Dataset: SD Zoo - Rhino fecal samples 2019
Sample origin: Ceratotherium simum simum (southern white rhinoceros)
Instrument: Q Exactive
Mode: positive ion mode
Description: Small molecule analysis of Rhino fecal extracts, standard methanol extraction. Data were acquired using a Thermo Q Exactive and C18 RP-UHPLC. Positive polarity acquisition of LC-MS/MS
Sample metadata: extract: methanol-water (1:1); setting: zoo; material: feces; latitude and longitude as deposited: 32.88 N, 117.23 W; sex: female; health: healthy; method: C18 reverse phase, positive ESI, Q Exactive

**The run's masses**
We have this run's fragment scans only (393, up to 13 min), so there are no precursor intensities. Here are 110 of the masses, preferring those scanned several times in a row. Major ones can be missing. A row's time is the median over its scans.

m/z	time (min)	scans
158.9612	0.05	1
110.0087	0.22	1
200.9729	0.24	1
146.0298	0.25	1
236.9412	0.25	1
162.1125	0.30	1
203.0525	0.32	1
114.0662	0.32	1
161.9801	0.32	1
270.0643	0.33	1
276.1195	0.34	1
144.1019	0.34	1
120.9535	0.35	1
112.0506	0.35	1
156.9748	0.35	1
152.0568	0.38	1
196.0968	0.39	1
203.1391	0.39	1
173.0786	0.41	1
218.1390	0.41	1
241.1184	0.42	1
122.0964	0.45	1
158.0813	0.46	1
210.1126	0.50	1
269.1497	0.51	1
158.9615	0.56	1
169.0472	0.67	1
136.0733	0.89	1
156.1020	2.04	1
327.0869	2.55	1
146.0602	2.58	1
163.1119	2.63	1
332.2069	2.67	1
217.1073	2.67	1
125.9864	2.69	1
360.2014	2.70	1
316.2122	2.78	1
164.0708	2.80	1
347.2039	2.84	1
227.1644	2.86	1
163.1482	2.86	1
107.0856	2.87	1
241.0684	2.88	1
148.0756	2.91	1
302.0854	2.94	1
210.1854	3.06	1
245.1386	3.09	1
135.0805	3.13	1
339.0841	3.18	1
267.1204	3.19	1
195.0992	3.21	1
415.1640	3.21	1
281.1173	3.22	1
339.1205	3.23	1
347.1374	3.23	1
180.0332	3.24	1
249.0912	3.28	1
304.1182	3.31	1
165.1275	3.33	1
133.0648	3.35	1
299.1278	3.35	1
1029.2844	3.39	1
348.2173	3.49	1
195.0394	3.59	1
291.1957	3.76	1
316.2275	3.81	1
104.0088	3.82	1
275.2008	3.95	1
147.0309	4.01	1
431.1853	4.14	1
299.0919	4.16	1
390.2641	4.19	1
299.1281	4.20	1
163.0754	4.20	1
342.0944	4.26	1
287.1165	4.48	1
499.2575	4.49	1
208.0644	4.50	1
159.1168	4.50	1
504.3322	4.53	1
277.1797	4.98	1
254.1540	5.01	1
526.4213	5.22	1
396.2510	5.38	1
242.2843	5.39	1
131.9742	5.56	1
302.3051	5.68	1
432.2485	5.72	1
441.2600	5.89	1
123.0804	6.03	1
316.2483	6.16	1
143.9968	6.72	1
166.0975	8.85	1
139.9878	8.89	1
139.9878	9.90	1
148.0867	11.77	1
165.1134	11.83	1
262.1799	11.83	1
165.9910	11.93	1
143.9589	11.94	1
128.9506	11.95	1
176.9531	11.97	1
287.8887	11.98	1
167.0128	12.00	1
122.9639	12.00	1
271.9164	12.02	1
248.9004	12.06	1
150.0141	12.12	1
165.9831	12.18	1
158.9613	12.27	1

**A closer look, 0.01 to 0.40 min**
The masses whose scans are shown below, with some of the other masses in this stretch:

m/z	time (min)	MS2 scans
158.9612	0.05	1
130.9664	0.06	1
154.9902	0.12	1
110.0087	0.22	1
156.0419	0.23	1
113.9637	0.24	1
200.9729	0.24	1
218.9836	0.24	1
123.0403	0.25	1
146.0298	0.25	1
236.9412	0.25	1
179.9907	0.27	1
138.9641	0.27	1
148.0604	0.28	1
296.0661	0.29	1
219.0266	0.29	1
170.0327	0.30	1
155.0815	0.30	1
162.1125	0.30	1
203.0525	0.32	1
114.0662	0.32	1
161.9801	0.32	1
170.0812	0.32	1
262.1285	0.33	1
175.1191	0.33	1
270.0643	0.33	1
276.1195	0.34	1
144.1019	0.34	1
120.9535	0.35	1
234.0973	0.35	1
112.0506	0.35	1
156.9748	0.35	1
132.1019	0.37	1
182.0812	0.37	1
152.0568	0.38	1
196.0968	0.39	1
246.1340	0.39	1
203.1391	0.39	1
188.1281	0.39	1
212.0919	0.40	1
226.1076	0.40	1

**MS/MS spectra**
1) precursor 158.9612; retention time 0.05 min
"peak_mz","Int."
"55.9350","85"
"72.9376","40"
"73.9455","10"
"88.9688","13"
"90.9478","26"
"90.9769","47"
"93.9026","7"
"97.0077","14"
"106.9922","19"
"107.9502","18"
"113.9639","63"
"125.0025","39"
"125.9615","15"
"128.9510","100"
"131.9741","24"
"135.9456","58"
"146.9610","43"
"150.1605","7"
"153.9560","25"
Likely inorganic or metal-containing ion. Estimated probability 0.80.

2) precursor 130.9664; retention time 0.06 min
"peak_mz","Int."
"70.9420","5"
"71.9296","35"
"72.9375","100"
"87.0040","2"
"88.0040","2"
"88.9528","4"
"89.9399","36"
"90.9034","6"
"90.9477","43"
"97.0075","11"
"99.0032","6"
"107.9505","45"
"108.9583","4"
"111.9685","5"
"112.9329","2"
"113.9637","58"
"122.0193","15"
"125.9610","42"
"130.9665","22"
Likely inorganic or metal-containing ion. Estimated probability 0.80.

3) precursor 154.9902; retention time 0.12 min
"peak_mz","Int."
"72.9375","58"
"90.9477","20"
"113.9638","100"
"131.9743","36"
Likely inorganic or metal-containing ion. Estimated probability 0.80.

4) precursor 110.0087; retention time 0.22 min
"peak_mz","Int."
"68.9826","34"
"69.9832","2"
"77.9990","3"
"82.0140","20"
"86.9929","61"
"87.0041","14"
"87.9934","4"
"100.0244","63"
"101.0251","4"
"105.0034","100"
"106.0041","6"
Probably not a sample metabolite as such: magnesium adduct ion, MgC3H4NO2+. Estimated probability 0.96.

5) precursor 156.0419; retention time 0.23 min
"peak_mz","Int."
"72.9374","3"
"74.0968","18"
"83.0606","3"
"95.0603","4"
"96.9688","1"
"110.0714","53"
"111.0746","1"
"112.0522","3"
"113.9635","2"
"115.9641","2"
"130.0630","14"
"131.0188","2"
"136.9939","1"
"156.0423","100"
Likely inorganic or metal-containing ion. A better scan would help confirm this. Estimated probability 0.77.

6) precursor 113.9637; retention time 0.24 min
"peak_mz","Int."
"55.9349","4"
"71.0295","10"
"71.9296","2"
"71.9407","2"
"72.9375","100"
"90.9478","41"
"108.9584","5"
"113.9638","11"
Probably not a sample metabolite as such: iron adduct ion, FeC2H4NO+. Estimated probability 0.97.

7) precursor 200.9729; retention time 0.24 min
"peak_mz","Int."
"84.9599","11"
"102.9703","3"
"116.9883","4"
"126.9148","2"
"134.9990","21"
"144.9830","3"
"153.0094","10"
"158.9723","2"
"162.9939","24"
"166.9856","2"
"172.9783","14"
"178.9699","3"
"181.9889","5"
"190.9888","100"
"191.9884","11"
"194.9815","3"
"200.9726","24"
Probably not a sample metabolite as such: magnesium adduct ion, MgC8H3NO2S+. Estimated probability 0.62.

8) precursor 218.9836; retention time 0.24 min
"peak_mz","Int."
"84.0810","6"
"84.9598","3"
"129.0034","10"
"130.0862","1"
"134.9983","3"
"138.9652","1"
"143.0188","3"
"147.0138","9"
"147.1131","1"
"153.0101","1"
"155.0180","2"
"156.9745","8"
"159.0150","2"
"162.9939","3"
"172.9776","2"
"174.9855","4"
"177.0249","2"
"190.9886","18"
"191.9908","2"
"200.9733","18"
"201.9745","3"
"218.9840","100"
Tentative composition C7H4N2NaO3S+. Estimated probability 0.51.

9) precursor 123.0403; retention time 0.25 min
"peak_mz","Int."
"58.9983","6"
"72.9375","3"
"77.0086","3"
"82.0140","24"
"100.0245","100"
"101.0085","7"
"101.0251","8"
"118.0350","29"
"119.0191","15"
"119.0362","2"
Probably not a sample metabolite as such: magnesium adduct ion, MgC4H7N2O+. Estimated probability 0.82.

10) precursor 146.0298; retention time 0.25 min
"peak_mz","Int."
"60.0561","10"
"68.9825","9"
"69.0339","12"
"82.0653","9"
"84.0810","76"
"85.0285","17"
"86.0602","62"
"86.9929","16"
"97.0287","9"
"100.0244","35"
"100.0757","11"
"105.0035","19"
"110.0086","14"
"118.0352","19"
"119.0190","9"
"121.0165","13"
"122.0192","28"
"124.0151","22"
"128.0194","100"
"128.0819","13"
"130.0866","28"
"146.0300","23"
Probably not a sample metabolite as such: magnesium adduct ion, MgC3H8NO4+. Estimated probability 0.67.

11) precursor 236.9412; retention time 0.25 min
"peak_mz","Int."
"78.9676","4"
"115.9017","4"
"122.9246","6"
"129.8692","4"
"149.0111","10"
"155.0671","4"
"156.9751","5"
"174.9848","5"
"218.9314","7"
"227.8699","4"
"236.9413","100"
Likely inorganic or metal-containing ion. Estimated probability 0.65.

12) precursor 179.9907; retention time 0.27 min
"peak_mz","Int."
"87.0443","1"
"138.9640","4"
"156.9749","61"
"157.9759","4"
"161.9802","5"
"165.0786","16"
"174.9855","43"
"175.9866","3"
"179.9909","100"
Likely inorganic or metal-containing ion. Estimated probability 0.80.

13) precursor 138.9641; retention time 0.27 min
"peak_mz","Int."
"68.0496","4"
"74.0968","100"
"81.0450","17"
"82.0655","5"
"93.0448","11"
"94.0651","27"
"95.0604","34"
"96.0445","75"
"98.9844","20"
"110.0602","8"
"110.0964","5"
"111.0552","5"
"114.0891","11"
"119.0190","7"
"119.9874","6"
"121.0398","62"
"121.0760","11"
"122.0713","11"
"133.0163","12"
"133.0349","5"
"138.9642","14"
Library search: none. Formula: undetermined.

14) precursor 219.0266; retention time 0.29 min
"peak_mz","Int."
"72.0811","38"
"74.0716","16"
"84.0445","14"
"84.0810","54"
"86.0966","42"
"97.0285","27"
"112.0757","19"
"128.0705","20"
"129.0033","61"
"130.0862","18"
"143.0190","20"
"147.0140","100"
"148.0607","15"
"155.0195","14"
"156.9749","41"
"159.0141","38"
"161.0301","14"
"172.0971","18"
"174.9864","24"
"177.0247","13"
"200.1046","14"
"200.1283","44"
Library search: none. Formula: undetermined. Low-mass fragments fit 97.0285 C5H5O2+, 84.0445 C4H6NO+.

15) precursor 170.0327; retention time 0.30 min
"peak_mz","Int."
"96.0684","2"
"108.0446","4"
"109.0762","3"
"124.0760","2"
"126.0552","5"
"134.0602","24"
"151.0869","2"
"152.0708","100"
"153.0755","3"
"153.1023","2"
Tentative composition C4H9KN3O2+. This ion alone may not settle the call. Some main peaks are unassigned, so the spectrum may be mixed.

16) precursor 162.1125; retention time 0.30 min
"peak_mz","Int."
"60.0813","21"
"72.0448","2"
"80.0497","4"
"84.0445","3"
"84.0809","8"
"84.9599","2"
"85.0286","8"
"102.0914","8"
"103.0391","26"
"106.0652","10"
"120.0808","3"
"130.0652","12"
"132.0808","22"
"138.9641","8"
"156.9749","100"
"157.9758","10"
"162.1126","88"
The ion is C7H16NO3+.

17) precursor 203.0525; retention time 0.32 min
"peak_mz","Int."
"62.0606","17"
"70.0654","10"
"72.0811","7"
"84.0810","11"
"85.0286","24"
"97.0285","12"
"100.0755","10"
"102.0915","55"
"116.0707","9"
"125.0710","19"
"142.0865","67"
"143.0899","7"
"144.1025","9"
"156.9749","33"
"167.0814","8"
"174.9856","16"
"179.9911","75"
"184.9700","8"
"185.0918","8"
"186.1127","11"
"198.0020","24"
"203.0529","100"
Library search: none. Formula: undetermined.

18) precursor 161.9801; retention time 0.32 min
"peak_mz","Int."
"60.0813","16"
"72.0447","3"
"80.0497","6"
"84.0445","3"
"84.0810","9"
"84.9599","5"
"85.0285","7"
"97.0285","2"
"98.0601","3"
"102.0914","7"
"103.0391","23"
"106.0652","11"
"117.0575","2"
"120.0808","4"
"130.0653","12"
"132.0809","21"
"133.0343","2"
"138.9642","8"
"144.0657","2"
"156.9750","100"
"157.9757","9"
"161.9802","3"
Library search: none. Formula: undetermined.

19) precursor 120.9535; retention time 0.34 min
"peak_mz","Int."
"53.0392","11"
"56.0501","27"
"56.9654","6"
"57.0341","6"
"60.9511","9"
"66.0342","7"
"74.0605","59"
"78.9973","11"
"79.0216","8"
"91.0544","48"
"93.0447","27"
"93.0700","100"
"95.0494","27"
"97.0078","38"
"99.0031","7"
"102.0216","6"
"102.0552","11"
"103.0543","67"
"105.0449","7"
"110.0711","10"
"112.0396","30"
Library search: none. Formula: undetermined.

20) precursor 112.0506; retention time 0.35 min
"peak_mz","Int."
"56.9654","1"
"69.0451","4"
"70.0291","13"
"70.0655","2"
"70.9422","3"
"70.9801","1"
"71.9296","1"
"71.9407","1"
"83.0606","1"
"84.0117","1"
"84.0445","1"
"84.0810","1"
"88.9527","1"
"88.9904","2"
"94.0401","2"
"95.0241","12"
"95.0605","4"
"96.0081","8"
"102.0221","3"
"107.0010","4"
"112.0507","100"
Ion C4H6N3O+, likely [M+H]+ of C4H5N3O; structure open. A better scan would help confirm this. Estimated probability 0.93.
Structure candidates for C4H5N3O [M+H]+, most likely first: Cytosine, N=c1ccnc(O)[nH]1, p=34%; Isocytosine, Nc1nc(=O)cc[nH]1, p=12%; 1,3-dihydro-1,3,5-triazepin-2-one, O=C1NC=CN=CN1, p=4%; none of these, p=50%

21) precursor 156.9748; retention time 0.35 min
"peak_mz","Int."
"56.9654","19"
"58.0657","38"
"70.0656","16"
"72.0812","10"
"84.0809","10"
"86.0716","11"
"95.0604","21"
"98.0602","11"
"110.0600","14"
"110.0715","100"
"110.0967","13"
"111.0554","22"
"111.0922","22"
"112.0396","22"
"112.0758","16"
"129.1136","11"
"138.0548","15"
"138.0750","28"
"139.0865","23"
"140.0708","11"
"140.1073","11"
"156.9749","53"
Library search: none. Formula: undetermined.

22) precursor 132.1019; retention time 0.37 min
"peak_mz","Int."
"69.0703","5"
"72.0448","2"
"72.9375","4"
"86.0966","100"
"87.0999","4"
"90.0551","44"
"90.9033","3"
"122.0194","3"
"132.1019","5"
[M+H]+ of C6H13NO2; a weak lead is Leucine, CC(C)CC(N)C(=O)O or something close to it. Estimated probability 0.55. Class: Carboxylic acids and derivatives.

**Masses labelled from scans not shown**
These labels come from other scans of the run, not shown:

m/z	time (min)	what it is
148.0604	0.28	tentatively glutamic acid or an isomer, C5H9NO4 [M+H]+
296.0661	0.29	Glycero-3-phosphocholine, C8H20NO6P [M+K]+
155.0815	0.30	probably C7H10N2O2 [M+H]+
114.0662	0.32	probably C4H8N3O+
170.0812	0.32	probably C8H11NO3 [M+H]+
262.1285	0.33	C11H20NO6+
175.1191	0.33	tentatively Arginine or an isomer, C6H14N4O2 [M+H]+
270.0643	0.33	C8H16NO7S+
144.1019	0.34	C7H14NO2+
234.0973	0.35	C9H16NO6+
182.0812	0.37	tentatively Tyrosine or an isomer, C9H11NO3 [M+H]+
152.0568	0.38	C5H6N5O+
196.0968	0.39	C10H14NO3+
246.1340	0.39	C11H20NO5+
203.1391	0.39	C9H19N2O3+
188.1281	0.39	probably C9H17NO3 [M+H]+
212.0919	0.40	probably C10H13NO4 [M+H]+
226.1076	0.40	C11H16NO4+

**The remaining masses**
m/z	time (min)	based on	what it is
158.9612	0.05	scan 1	probably an inorganic or metal-containing ion
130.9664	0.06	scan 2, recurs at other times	probably an inorganic or metal-containing ion (perhaps background, or a peak's tail)
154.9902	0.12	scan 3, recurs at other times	probably an inorganic or metal-containing ion (perhaps background, or a peak's tail)
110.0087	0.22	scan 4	probably a magnesium adduct ion
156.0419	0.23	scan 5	probably an inorganic or metal-containing ion
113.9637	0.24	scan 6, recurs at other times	probably an iron adduct ion (perhaps background, or a peak's tail)
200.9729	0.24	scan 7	probably a magnesium adduct ion
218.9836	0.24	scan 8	tentatively C7H4N2NaO3S+
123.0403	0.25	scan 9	probably a magnesium adduct ion
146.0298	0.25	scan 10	probably a magnesium adduct ion
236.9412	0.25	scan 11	probably an inorganic or metal-containing ion
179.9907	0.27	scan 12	probably an inorganic or metal-containing ion
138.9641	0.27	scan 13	unknown
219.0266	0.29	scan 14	unknown
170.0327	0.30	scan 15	tentatively C4H9KN3O2+ (the spectrum may be mixed)
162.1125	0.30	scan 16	probably C7H16NO3+
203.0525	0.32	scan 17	unknown
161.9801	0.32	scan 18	unknown
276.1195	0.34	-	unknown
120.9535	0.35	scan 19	unknown
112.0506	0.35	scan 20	probably C4H5N3O [M+H]+
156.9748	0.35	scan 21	unknown
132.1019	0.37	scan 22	tentatively Leucine or an isomer, C6H13NO2 [M+H]+